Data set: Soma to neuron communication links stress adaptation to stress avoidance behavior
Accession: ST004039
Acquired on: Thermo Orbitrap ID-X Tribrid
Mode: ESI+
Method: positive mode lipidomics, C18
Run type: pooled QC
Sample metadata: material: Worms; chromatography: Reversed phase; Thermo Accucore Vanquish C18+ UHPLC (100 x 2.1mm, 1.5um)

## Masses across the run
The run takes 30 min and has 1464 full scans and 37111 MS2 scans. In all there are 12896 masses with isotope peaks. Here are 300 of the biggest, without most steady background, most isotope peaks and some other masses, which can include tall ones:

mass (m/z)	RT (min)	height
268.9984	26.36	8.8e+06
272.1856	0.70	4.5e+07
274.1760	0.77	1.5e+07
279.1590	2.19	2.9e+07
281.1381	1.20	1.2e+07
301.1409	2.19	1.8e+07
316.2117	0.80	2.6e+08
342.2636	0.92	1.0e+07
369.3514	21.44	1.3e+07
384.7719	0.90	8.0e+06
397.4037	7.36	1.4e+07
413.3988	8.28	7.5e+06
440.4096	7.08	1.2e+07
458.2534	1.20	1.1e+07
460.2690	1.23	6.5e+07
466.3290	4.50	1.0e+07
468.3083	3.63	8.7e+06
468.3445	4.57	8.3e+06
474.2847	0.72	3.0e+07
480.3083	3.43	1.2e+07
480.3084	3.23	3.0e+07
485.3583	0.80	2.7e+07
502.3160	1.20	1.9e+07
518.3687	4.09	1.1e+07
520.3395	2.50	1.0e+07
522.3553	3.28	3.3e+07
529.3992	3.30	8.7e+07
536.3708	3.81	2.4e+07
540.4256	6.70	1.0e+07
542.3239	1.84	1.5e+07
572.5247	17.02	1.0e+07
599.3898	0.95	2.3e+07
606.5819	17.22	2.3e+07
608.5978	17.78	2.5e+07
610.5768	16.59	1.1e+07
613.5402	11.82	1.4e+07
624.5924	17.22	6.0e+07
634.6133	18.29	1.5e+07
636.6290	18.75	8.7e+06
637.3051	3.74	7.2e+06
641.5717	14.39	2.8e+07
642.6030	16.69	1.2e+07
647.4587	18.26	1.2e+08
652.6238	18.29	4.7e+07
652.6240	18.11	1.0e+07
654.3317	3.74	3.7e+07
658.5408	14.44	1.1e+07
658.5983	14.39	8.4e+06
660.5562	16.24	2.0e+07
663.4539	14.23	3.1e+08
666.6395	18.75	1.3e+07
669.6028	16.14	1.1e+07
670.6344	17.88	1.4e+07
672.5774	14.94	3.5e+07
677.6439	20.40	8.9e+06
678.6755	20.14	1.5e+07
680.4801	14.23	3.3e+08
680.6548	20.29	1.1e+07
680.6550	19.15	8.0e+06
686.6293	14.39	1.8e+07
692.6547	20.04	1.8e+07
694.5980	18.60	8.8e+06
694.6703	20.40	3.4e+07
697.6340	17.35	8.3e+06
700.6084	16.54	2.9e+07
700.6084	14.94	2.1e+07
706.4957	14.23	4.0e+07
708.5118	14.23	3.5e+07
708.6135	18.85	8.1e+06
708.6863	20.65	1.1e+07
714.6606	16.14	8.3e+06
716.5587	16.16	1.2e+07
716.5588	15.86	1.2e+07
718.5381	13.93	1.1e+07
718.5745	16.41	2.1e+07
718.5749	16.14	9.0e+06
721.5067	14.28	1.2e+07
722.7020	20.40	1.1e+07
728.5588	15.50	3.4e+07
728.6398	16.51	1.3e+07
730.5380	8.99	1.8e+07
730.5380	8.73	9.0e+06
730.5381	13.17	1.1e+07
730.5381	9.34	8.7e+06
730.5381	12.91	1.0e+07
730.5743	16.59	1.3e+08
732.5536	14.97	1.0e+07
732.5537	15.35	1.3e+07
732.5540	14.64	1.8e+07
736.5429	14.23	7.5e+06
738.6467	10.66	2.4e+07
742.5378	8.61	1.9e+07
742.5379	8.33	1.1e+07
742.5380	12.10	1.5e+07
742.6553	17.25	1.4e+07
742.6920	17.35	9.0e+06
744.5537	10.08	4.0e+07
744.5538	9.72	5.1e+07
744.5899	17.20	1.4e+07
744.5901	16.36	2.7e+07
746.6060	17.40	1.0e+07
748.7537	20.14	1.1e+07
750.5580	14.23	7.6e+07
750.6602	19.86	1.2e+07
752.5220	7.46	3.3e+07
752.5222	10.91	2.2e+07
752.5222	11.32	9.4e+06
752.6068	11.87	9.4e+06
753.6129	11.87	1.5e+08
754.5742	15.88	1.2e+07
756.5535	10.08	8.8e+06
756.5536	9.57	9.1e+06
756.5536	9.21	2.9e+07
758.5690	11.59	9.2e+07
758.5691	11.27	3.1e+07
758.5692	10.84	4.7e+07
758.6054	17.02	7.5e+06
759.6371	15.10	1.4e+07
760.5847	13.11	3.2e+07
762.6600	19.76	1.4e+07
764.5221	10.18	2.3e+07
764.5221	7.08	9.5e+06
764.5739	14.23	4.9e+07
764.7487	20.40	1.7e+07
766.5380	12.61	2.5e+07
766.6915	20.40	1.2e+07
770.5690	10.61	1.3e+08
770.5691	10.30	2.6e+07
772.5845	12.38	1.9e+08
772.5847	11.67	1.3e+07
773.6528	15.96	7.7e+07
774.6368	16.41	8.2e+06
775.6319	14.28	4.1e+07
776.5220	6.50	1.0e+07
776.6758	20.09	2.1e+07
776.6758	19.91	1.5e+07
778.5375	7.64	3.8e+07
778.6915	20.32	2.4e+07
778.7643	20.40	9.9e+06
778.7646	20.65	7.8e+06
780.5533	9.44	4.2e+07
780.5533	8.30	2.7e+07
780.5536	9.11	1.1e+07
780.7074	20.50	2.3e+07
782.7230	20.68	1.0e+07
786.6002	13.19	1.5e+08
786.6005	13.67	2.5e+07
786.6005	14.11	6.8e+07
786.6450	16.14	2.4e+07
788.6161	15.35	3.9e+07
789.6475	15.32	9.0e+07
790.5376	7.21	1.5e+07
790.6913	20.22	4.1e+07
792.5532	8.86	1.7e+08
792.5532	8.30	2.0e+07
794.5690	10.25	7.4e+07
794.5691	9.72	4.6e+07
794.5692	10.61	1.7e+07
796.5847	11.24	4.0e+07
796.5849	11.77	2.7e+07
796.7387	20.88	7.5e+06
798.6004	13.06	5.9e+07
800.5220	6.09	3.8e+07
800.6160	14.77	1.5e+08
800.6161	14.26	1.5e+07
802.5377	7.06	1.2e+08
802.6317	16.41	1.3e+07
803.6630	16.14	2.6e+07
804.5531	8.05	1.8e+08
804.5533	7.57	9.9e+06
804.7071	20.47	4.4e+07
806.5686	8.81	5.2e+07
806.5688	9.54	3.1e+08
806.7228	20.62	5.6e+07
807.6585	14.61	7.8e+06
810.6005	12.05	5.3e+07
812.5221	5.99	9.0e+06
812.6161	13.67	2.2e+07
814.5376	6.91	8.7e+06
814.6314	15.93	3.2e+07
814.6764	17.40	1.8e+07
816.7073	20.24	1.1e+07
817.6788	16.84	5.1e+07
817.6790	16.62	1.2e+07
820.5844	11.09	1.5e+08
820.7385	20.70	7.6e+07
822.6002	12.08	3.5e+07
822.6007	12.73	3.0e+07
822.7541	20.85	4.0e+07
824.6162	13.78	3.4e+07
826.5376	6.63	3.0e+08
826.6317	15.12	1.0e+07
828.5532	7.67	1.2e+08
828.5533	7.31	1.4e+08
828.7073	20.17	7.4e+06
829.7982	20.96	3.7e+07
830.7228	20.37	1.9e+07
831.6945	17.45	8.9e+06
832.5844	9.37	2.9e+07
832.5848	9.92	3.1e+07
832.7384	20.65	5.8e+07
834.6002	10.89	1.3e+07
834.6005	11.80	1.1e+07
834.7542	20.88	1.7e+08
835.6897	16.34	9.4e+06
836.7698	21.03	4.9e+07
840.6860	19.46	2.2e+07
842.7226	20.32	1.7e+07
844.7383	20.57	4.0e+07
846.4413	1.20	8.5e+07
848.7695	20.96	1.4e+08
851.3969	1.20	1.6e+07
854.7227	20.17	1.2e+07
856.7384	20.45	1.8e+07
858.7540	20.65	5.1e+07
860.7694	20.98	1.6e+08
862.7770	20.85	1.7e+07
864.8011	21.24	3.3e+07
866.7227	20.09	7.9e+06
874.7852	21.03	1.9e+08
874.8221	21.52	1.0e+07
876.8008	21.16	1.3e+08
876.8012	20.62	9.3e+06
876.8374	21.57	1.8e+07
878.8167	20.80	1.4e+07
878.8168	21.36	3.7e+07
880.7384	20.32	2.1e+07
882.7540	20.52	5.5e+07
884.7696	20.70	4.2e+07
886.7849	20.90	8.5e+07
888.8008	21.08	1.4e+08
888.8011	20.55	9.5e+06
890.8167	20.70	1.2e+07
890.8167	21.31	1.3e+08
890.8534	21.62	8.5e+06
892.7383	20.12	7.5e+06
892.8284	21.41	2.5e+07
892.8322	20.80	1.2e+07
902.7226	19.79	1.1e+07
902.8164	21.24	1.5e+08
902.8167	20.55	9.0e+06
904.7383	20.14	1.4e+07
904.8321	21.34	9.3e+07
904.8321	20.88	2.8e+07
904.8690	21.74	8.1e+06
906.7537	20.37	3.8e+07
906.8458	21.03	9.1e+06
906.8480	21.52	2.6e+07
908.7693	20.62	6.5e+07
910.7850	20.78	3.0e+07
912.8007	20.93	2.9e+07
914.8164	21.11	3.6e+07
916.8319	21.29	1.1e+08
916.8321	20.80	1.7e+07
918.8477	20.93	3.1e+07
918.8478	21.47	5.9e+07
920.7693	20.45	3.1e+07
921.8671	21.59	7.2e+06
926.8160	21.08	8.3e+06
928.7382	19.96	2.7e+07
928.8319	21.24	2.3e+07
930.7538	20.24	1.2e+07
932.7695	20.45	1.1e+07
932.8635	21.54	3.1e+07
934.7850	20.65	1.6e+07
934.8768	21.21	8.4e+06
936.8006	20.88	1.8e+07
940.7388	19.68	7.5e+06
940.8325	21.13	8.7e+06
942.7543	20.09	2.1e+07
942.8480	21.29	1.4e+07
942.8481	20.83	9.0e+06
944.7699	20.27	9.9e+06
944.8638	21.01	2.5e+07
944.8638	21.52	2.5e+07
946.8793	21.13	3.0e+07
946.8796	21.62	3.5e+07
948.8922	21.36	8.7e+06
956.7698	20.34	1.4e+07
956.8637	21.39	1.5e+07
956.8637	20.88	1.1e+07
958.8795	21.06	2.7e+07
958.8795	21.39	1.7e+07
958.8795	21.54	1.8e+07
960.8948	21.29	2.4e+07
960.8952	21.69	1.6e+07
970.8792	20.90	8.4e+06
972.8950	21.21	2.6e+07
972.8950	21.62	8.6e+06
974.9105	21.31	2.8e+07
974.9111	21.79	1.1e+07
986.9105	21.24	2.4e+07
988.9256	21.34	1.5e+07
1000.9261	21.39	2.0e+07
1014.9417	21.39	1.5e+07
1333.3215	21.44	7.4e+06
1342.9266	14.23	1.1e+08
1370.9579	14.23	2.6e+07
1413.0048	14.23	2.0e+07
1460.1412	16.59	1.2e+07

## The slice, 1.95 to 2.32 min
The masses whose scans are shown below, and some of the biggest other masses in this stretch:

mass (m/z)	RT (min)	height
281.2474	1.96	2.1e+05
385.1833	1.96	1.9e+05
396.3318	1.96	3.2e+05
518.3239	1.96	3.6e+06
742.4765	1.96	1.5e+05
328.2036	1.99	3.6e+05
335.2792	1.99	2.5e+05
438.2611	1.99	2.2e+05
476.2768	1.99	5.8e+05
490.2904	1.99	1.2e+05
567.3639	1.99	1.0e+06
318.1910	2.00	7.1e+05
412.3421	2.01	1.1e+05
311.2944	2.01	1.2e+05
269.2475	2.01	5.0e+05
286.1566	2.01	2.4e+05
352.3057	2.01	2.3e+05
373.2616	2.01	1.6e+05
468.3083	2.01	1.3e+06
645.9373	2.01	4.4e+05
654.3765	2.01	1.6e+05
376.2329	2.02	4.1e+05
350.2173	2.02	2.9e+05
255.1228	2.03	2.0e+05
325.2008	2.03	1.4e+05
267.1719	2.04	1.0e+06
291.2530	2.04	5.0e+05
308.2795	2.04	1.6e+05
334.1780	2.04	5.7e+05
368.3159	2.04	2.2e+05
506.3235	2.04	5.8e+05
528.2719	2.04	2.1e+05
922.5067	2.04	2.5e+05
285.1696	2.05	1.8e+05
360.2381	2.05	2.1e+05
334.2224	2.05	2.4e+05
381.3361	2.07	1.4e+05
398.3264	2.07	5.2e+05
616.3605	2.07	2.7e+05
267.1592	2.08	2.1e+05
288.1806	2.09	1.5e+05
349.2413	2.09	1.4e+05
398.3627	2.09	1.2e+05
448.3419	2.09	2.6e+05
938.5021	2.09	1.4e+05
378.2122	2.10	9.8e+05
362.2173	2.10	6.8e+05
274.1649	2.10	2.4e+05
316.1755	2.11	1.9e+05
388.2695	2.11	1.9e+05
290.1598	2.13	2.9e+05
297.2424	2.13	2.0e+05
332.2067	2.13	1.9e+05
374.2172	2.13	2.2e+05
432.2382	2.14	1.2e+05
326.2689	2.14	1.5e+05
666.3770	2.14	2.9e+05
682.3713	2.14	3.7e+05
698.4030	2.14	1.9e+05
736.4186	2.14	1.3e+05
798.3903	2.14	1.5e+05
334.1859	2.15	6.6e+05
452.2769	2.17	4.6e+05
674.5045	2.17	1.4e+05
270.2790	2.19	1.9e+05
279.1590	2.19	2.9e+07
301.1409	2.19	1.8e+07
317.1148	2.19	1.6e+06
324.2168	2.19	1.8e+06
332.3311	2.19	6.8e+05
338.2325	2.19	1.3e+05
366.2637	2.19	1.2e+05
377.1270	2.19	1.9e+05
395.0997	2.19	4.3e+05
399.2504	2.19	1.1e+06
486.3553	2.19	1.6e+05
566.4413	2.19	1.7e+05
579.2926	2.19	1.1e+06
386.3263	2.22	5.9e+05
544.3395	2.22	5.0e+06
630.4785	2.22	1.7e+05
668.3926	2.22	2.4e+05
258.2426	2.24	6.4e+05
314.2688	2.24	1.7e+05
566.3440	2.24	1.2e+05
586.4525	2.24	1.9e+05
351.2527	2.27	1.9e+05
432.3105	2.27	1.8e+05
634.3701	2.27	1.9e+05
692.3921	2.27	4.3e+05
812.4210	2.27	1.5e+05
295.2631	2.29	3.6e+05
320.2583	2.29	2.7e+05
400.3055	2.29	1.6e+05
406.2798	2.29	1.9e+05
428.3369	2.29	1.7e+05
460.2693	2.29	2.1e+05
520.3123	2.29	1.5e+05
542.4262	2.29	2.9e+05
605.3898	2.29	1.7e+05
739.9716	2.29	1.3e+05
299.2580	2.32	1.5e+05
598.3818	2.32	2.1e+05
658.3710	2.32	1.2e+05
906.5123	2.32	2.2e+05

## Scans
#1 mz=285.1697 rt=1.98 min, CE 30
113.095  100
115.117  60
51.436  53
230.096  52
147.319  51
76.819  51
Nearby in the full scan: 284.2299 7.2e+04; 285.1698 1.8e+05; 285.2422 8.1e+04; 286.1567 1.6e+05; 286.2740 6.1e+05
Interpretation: Composition C15H25O5+; not identified further. This scan alone may not settle the call. Some main peaks are unassigned, so the spectrum may be mixed. The spectrum may be mixed.

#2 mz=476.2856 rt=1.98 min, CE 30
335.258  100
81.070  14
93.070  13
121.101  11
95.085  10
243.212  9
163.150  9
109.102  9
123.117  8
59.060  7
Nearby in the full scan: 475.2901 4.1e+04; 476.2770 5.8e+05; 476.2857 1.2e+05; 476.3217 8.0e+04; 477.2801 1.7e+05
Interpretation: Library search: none. Formula: undetermined. Small ions: 123.117 C9H15+, 121.101 C9H13+, 95.085 C7H11+, 93.070 C7H9+, 81.070 C6H9+, 59.060 C2H7N2+. The spectrum may be mixed.

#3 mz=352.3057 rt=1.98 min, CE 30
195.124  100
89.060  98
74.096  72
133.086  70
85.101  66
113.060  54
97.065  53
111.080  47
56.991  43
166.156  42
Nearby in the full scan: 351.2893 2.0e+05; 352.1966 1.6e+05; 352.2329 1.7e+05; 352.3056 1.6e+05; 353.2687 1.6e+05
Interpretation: Ion formula probably C18H42NO5+. (p = 0.74) The spectrum may be mixed.
Fragment ions:
85.101 C6H13+
97.065 C6H9O+
111.080 C7H11O+
113.060 C6H9O2+

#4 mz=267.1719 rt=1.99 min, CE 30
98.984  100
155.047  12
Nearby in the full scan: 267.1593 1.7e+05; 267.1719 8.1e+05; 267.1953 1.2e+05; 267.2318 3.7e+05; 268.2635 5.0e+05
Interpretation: Tributyl phosphate, CCCCOP(=O)(OCCCC)OCCCC; C12H27O4P, [M+H]+. No standard was run. (p = 0.90). Likely class: Organic phosphoric acids and derivatives.
Fragment ions:
98.984 H4O4P+
155.047 C4H12O4P+
Chance of each structure for C12H27O4P [M+H]+:
Tributyl phosphate, CCCCOP(=O)(OCCCC)OCCCC, p=90%
something else, p=10%

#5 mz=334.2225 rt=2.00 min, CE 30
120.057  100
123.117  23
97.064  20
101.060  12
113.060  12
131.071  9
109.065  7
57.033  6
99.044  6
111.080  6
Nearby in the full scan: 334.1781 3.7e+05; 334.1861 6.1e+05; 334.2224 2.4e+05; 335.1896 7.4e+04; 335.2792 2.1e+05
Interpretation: C16H32NO6+; most likely C16H28O6 as [M+NH4]+. No structure assigned. (p = 0.72) The spectrum may be mixed.
Fragment ions:
57.033 C3H5O+
97.064 C6H9O+
99.044 C5H7O2+
101.060 C5H9O2+
109.065 C7H9O+
111.080 C7H11O+
113.060 C6H9O2+
120.057 C8H8O+•
123.117 C9H15+
131.071 C6H11O3+

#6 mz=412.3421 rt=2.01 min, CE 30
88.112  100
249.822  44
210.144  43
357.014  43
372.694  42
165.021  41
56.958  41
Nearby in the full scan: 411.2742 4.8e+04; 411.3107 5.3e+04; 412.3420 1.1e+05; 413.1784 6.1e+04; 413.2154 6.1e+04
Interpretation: Ion formula probably C24H46NO4+. Some main peaks are unassigned, so the spectrum may be mixed. The spectrum may be mixed.

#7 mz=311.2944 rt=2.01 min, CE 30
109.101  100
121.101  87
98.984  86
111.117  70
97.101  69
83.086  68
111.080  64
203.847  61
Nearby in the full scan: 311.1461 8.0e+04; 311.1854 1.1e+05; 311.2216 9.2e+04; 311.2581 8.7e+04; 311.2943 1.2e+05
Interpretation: Tentatively the lipid FA 18:1 ethyl ester (C20H38O2, [M+H]+). (p = 0.66) The spectrum may be mixed.
Fragment ions:
83.086 C6H11+
97.101 C7H13+
109.101 C8H13+
111.080 C7H11O+
111.117 C8H15+
121.101 C9H13+

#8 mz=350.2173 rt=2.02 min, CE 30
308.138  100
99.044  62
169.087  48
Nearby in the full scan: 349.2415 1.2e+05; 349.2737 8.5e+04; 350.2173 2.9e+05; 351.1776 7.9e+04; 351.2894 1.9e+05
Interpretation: Composition C16H32NO7+; not identified further. This scan alone may not settle the call. (p = 0.93).
Fragment ions:
99.044 C5H7O2+
169.087 C12H11N+•

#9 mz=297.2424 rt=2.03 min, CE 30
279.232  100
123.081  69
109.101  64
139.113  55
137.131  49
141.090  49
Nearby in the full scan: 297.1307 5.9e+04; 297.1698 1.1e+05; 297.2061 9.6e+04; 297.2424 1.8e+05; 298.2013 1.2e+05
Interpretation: Composition C18H33O3+; not identified further. (p = 0.97).
Fragment ions:
109.101 C8H13+
123.081 C8H11O+
141.090 C8H13O2+
279.232 C18H31O2+

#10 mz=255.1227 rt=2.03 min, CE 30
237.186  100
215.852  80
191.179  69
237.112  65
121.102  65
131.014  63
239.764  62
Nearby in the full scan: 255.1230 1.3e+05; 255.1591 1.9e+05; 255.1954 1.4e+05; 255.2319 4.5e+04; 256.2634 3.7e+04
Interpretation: Ion formula probably C13H19O5+. This scan alone may not settle the call. Some main peaks are unassigned, so the spectrum may be mixed. The spectrum may be mixed.

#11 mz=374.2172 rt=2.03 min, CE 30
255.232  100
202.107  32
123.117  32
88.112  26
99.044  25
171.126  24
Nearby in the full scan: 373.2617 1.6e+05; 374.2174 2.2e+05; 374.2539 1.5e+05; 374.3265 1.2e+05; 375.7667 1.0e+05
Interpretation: Ion formula probably C18H32NO7+. This ion alone may not settle the call. (p = 0.70) The spectrum may be mixed.
Fragment ions:
88.112 C5H14N+
99.044 C5H7O2+
123.117 C9H15+
202.107 C9H16NO4+
255.232 C16H31O2+

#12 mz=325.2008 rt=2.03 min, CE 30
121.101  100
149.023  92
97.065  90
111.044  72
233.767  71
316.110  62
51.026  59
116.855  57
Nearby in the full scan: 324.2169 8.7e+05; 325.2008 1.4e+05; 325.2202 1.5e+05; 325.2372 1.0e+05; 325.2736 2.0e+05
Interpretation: Ion formula probably C18H29O5+. This scan alone may not settle the call. (p = 0.80) The spectrum may be mixed.
Fragment ions:
97.065 C6H9O+
111.044 C6H7O2+
121.101 C9H13+
149.023 C8H5O3+
Chance of each structure for C18H28O5 [M+H]+:
Hymeglusin, CC(=CC(=O)O)C=C(C)CC(C)CCCCC1OC(=O)C1CO, p=13%
something else, p=87%

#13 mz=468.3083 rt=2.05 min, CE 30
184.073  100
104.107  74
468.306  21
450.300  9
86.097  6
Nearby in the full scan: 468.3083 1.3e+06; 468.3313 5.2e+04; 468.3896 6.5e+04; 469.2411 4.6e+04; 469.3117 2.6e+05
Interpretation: [M+H]+ of LPC 14:0, C22H46NO7P (rule-based lipid annotation).
Fragment ions:
86.097 C5H12N+
104.107 C5H14NO+
184.073 C5H15NO4P+
468.306 precursor

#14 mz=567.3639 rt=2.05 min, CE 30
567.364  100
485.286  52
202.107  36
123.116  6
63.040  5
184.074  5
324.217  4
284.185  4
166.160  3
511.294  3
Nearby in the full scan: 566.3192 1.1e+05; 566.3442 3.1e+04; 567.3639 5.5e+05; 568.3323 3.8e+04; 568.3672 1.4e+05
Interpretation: C30H51N2O8+; most likely C30H50N2O8 as [M+H]+. No structure assigned. (p = 0.73).
Fragment ions:
123.116 C9H15+
202.107 C9H16NO4+
284.185 C15H26NO4+
485.286 C24H41N2O8+
567.364 precursor

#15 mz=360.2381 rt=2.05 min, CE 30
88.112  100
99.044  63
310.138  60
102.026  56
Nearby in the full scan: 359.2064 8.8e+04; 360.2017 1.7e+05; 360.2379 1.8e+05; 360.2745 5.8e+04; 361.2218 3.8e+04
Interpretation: Ion formula probably C18H34NO6+. This scan alone may not settle the call. (p = 0.88) The spectrum may be mixed.
Fragment ions:
88.112 C5H14N+
99.044 C5H7O2+

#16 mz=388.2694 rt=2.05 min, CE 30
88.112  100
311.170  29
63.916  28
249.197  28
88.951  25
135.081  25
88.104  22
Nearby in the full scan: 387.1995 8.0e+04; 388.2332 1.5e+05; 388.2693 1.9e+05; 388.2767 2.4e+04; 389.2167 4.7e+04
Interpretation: Ion formula probably C20H38NO6+. This scan alone may not settle the call. Some main peaks are unassigned, so the spectrum may be mixed. The spectrum may be mixed.

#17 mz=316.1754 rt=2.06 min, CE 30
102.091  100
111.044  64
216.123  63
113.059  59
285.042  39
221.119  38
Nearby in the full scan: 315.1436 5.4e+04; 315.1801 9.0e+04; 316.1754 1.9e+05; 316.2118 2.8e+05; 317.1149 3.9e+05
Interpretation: Ion formula probably C15H26NO6+. This scan alone may not settle the call. (p = 0.75) The spectrum may be mixed.
Fragment ions:
102.091 C5H12NO+
111.044 C6H7O2+
113.059 C6H9O2+
216.123 C10H18NO4+

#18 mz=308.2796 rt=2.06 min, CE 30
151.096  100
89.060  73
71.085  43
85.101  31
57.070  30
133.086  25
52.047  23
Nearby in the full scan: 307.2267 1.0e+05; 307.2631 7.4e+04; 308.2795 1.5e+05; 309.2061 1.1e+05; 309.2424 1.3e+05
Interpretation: C16H38NO4+; most likely C16H34O4 as [M+NH4]+. No structure assigned. (p = 0.95). Likely class: Organooxygen compounds.
Fragment ions:
57.070 C4H9+
71.085 C5H11+
85.101 C6H13+
151.096 C6H15O4+
Chance of each structure for C16H34O4 [M+NH4]+:
2-[2-(2-decoxyethoxy)ethoxy]ethanol, CCCCCCCCCCOCCOCCOCCO, p=49%
2-[2-[2-(8-methylnonoxy)ethoxy]ethoxy]ethanol, CC(C)CCCCCCCOCCOCCOCCO, p=14%
2-[2-[2-(3-methylnonoxy)ethoxy]ethoxy]ethanol, CCCCCCC(C)CCOCCOCCOCCO, p=6%
2-[2-[2-(7-methylnonoxy)ethoxy]ethoxy]ethanol, CCC(C)CCCCCCOCCOCCOCCO, p=4%
something else, p=27%

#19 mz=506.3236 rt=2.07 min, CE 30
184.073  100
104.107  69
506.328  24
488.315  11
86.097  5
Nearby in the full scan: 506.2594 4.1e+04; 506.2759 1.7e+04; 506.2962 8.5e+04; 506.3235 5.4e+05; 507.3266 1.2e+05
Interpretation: Lipid: LPC 17:2 (C25H48NO7P, [M+H]+). Double-bond position and branching are not determined.
Fragment ions:
86.097 C5H12N+
104.107 C5H14NO+
184.073 C5H15NO4P+
506.328 precursor

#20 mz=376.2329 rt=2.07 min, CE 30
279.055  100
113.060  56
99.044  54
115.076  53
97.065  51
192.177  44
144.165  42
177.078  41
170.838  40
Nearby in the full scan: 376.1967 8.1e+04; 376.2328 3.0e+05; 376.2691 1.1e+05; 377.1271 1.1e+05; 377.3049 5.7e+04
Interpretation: Ion formula probably C18H34NO7+. This scan alone may not settle the call. (p = 0.70).
Fragment ions:
97.065 C6H9O+
99.044 C5H7O2+
113.060 C6H9O2+
115.076 C6H11O2+
177.078 C10H11NO2+•

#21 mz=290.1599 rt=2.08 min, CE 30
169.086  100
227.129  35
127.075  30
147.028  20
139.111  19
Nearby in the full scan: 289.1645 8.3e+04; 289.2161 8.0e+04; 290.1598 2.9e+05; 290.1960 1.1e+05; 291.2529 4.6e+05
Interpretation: Ion formula probably C13H24NO6+. (p = 0.85).
Fragment ions:
127.075 C7H11O2+
139.111 C9H15O+
147.028 C5H7O5+
169.086 C9H13O3+
Chance of each structure for C13H23NO6 [M+H]+:
diethyl 2-[(2S)-4-methyl-1-nitropentan-2-yl]propanedioate, CCOC(=O)C(C(=O)OCC)C(CC(C)C)C[N+](=O)[O-], p=26%
something else, p=74%

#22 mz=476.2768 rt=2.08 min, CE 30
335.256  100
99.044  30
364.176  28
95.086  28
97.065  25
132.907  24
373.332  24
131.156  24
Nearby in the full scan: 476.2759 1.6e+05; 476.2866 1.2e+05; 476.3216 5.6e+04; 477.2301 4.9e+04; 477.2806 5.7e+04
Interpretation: Ion formula probably C23H43NO7P+. The spectrum may be mixed.

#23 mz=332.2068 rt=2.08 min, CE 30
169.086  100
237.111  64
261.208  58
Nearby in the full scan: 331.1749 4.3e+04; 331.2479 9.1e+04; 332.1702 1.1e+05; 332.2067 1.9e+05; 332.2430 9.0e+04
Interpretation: Ion formula probably C16H30NO6+. This scan alone may not settle the call. The spectrum may be mixed.

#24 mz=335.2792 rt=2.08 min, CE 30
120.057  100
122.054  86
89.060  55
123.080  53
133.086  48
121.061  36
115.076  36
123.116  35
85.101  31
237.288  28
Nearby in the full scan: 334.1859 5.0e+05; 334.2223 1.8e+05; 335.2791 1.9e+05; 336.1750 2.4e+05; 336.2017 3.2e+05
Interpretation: C18H39O5+; most likely C18H38O5 as [M+H]+. No structure assigned. (p = 0.79) The spectrum may be mixed.
Fragment ions:
85.101 C6H13+
115.076 C6H11O2+
123.080 C8H11O+
123.116 C9H15+
Chance of each structure for C18H38O5 [M+H]+:
2-[2-[2-(2-decoxyethoxy)ethoxy]ethoxy]ethanol, CCCCCCCCCCOCCOCCOCCOCCO, p=28%
something else, p=72%

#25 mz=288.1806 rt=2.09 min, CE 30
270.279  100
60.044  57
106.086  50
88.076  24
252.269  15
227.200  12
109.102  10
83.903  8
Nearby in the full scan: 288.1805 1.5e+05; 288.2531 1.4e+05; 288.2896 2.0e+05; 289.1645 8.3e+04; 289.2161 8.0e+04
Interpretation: Ion formula probably C14H26NO5+. This scan alone may not settle the call. (p = 0.87) The spectrum may be mixed.
Fragment ions:
60.044 C2H6NO+
88.076 C4H10NO+
106.086 C4H12NO2+
109.102 C8H13+

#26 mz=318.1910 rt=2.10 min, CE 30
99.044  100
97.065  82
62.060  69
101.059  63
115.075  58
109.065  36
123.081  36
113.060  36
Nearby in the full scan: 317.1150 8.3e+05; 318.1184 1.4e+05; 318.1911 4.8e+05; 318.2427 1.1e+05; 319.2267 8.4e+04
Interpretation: Ion formula probably C15H28NO6+. (p = 0.87).
Fragment ions:
97.065 C6H9O+
99.044 C5H7O2+
101.059 C5H9O2+
109.065 C7H9O+
113.060 C6H9O2+
115.075 C6H11O2+

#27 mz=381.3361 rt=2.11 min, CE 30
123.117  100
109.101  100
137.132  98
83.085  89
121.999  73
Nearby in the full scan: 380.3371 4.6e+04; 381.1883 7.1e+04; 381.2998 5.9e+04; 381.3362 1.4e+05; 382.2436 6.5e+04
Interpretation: Composition C24H45O3+; not identified further. (p = 0.94).
Fragment ions:
83.085 C6H11+
109.101 C8H13+
123.117 C9H15+
137.132 C10H17+
Chance of each structure for C24H44O3 [M+H]+:
2-butoxyethyl octadeca-9,12-dienoate, CCCCCC=CCC=CCCCCCCCC(=O)OCCOCCCC, p=18%
something else, p=82%

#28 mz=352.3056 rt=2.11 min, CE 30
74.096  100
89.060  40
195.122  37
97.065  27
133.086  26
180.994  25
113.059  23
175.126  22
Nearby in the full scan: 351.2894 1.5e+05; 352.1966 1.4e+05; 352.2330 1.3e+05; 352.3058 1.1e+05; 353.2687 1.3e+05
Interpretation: Composition C18H42NO5+; not identified further. (p = 0.97) Likely class: Organooxygen compounds. This scan alone may not settle the call. The spectrum may be mixed.
Fragment ions:
97.065 C6H9O+
113.059 C6H9O2+
195.122 C8H19O5+

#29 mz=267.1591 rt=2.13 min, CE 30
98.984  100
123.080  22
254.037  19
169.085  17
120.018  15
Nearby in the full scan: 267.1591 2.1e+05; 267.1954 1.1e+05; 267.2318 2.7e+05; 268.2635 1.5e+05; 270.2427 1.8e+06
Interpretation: Composition C15H23O4+; not identified further. This scan alone may not settle the call. Some main peaks are unassigned, so the spectrum may be mixed. The spectrum may be mixed.

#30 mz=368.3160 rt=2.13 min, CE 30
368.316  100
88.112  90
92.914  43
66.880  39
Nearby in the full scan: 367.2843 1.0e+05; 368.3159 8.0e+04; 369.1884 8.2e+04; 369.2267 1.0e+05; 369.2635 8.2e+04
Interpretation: Composition C22H42NO3+; not identified further. This scan alone may not settle the call. (p = 0.94) The spectrum may be mixed.
Fragment ions:
88.112 C5H14N+
368.316 precursor

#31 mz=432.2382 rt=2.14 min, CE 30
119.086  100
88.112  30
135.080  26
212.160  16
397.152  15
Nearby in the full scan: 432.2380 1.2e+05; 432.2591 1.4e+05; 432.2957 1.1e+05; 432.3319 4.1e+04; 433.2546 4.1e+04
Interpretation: Ion formula probably C24H34NO6+. This scan alone may not settle the call. (p = 0.88) The spectrum may be mixed.
Fragment ions:
88.112 C5H14N+
119.086 C9H11+
135.080 C9H11O+

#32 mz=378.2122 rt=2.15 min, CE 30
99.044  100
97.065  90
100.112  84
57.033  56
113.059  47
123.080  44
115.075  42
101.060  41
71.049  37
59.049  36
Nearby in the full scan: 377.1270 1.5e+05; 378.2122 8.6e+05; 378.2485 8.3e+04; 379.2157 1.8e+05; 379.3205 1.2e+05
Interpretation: Composition C17H32NO8+; not identified further. (p = 0.91).
Fragment ions:
57.033 C3H5O+
59.049 C3H7O+
71.049 C4H7O+
97.065 C6H9O+
99.044 C5H7O2+
101.060 C5H9O2+
113.059 C6H9O2+
115.075 C6H11O2+
123.080 C8H11O+

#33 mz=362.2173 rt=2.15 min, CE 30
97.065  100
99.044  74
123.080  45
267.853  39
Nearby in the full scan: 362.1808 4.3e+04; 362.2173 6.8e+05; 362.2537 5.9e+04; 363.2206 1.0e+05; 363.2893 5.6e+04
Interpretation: Ion formula probably C17H32NO7+. (p = 0.72).
Fragment ions:
97.065 C6H9O+
99.044 C5H7O2+
123.080 C8H11O+
Chance of each structure for C17H28O7 [M+NH4]+:
[6-oxo-6-(2-prop-2-enoyloxyethoxy)hexyl] 6-hydroxyhexanoate, C=CC(=O)OCCOC(=O)CCCCCOC(=O)CCCCCO, p=34%
Monic acid A, CC(=CC(=O)O)CC1OCC(CC2OC2C(C)C(C)O)C(O)C1O, p=6%
something else, p=60%

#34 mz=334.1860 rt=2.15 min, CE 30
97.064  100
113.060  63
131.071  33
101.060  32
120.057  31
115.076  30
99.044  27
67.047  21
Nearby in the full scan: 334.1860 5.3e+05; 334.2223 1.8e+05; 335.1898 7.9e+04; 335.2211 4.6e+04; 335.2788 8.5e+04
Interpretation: Ion formula probably C15H28NO7+. This scan alone may not settle the call. (p = 0.88).
Fragment ions:
97.064 C6H9O+
99.044 C5H7O2+
101.060 C5H9O2+
113.060 C6H9O2+
115.076 C6H11O2+
120.057 C8H8O+•
131.071 C6H11O3+

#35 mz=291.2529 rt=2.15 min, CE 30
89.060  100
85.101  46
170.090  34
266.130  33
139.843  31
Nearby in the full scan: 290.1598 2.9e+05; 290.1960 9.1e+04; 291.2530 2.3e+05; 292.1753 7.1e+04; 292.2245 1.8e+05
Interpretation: Composition C16H35O4+; not identified further. (p = 0.94).
Fragment ions:
85.101 C6H13+

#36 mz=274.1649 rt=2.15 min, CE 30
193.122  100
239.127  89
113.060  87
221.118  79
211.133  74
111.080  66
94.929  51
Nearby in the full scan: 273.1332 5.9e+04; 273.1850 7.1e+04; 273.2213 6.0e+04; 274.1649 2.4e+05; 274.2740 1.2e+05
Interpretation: C13H24NO5+; most likely C13H20O5 as [M+NH4]+. No structure assigned. (p = 0.97).
Fragment ions:
111.080 C7H11O+
113.060 C6H9O2+
193.122 C12H17O2+
211.133 C12H19O3+
239.127 C13H19O4+

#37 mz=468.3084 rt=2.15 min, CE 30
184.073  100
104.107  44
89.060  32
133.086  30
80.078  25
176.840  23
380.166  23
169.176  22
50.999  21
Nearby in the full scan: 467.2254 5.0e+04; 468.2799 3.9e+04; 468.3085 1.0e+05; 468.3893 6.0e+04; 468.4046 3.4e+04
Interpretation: Composition C22H47NO7P+; not identified further. (p = 1.00). Likely class: Glycerophospholipids.
Fragment ions:
89.060 C4H9O2+
104.107 C5H14NO+
133.086 C6H13O3+
184.073 C5H15NO4P+

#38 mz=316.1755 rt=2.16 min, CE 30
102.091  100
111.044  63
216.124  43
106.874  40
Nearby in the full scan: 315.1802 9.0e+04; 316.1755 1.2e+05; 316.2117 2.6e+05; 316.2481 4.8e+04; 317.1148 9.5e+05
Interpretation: Ion formula probably C15H26NO6+. (p = 0.72) The spectrum may be mixed.
Fragment ions:
102.091 C5H12NO+
111.044 C6H7O2+

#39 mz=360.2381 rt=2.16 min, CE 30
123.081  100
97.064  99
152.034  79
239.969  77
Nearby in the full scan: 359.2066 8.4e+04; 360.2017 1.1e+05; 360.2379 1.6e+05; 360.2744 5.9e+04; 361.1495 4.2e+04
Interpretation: Ion formula probably C18H34NO6+. (p = 0.65) The spectrum may be mixed.
Fragment ions:
97.064 C6H9O+
123.081 C8H11O+
152.034 C7H6NO3+

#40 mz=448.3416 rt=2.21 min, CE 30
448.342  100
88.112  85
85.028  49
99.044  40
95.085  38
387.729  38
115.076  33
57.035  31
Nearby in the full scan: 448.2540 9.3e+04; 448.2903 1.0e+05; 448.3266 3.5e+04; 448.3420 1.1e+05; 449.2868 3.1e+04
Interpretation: Composition C27H46NO4+; not identified further. (p = 0.98).
Fragment ions:
85.028 C4H5O2+
88.112 C5H14N+
95.085 C7H11+
99.044 C5H7O2+
115.076 C6H11O2+
448.342 precursor

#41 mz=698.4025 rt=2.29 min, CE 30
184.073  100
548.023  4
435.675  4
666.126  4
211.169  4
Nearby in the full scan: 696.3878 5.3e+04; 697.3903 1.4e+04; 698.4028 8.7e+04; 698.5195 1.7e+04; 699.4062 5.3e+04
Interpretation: Ion formula probably C36H61NO10P+. (p = 0.55).
Fragment ions:
184.073 C5H15NO4P+
211.169 C13H23O2+

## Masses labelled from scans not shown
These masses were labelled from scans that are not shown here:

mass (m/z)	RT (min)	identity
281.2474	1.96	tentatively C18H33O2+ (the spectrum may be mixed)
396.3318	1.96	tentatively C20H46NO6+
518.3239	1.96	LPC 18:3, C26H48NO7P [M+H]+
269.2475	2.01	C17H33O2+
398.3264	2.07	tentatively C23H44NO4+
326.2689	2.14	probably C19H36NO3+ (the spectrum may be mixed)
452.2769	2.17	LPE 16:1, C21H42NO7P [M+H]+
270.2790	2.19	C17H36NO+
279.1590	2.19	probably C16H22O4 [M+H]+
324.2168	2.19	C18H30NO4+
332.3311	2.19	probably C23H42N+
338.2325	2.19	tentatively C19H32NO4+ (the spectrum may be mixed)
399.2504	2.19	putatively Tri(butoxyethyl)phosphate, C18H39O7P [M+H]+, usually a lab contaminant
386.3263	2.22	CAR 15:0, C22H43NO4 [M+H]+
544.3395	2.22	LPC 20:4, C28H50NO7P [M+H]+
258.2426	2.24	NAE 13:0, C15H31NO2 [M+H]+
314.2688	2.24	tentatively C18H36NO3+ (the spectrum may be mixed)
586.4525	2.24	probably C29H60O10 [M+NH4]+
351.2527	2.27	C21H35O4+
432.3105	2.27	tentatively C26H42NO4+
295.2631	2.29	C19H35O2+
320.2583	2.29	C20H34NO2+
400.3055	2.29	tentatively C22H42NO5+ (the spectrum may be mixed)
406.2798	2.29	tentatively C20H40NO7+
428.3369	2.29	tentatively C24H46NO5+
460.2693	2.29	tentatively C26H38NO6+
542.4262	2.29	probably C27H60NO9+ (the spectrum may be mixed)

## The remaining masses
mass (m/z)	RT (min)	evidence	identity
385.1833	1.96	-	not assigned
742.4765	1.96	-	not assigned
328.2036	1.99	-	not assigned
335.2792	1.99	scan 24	probably C18H38O5 [M+H]+ (the spectrum may be mixed)
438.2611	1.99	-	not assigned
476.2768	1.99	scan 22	tentatively C23H43NO7P+ (the spectrum may be mixed)
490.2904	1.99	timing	probably [M+Na]+ of the molecule that gives 468.3083 (LPC 14:0)
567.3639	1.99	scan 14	probably C30H50N2O8 [M+H]+
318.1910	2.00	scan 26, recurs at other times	tentatively C15H28NO6+ (perhaps background, or a peak's tail)
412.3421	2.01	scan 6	tentatively C24H46NO4+ (the spectrum may be mixed)
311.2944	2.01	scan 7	tentatively FA 18:1 ethyl ester, C20H38O2 [M+H]+ (the spectrum may be mixed)
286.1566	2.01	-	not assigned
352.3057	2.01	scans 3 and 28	tentatively C18H42NO5+ (the spectrum may be mixed)
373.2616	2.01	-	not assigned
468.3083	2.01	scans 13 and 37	LPC 14:0, C22H46NO7P [M+H]+
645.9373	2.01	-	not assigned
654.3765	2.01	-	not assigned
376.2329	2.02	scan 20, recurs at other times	tentatively C18H34NO7+ (perhaps background, or a peak's tail)
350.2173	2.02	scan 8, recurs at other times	probably C16H32NO7+ (perhaps background, or a peak's tail)
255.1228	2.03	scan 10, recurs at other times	tentatively C13H19O5+ (the spectrum may be mixed) (perhaps background, or a peak's tail)
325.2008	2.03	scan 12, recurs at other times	tentatively C18H29O5+ (the spectrum may be mixed) (perhaps background, or a peak's tail)
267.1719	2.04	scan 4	Tributyl phosphate, C12H27O4P [M+H]+, usually a lab contaminant
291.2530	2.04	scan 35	C16H35O4+
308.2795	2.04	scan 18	probably C16H34O4 [M+NH4]+
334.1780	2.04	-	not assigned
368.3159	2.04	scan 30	probably C22H42NO3+ (the spectrum may be mixed)
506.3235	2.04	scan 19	LPC 17:2, C25H48NO7P [M+H]+
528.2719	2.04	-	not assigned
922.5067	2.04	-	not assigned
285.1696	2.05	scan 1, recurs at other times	probably C15H25O5+ (the spectrum may be mixed) (perhaps background, or a peak's tail)
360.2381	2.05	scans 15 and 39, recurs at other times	tentatively C18H34NO6+ (the spectrum may be mixed) (perhaps background, or a peak's tail)
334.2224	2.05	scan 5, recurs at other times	probably C16H28O6 [M+NH4]+ (the spectrum may be mixed) (perhaps background, or a peak's tail)
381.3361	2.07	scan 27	C24H45O3+
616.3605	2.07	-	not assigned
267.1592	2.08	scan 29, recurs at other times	probably C15H23O4+ (the spectrum may be mixed) (perhaps background, or a peak's tail)
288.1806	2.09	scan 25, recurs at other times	tentatively C14H26NO5+ (the spectrum may be mixed) (perhaps background, or a peak's tail)
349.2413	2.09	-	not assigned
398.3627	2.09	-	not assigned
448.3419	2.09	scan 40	C27H46NO4+
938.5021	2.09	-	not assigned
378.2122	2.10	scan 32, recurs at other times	C17H32NO8+ (perhaps background, or a peak's tail)
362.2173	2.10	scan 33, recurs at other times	tentatively C17H32NO7+ (perhaps background, or a peak's tail)
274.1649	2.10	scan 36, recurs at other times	probably C13H20O5 [M+NH4]+ (perhaps background, or a peak's tail)
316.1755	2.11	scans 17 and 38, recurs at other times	tentatively C15H26NO6+ (the spectrum may be mixed) (perhaps background, or a peak's tail)
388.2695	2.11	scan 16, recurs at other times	tentatively C20H38NO6+ (the spectrum may be mixed) (perhaps background, or a peak's tail)
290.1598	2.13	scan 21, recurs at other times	tentatively C13H24NO6+ (perhaps background, or a peak's tail)
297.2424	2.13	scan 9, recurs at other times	C18H33O3+ (perhaps background, or a peak's tail)
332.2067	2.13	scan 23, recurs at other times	tentatively C16H30NO6+ (the spectrum may be mixed) (perhaps background, or a peak's tail)
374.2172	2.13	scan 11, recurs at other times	tentatively C18H32NO7+ (the spectrum may be mixed) (perhaps background, or a peak's tail)
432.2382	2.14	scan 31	tentatively C24H34NO6+ (the spectrum may be mixed)
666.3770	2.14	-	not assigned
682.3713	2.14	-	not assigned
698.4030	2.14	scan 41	tentatively C36H61NO10P+
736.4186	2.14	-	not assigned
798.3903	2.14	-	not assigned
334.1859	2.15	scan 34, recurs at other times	tentatively C15H28NO7+ (perhaps background, or a peak's tail)
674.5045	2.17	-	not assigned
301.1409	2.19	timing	probably [M+Na]+ of the molecule that gives 279.1590 (C16H22O4)
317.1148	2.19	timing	probably [M+K]+ of the molecule that gives 279.1590 (C16H22O4)
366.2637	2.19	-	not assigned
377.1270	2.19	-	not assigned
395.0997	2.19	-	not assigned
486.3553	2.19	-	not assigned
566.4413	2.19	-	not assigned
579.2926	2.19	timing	probably [2M+Na]+ of the molecule that gives 279.1590 (C16H22O4)
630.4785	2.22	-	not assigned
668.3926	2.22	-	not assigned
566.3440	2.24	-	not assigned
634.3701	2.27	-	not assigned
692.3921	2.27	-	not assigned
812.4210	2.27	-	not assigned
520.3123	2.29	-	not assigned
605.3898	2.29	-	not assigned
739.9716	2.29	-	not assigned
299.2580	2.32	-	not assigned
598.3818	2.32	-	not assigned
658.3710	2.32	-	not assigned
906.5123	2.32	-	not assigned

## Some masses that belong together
- At 2.01 min, 2 masses probably come from one molecule, LPC 14:0 (C22H46NO7P): 468.3083 [M+H]+ and 490.2904 [M+Na]+.
- At 2.19 min, 4 masses probably come from one molecule, C16H22O4: 279.1590 [M+H]+, 301.1409 [M+Na]+, 317.1148 [M+K]+ and 579.2926 [2M+Na]+.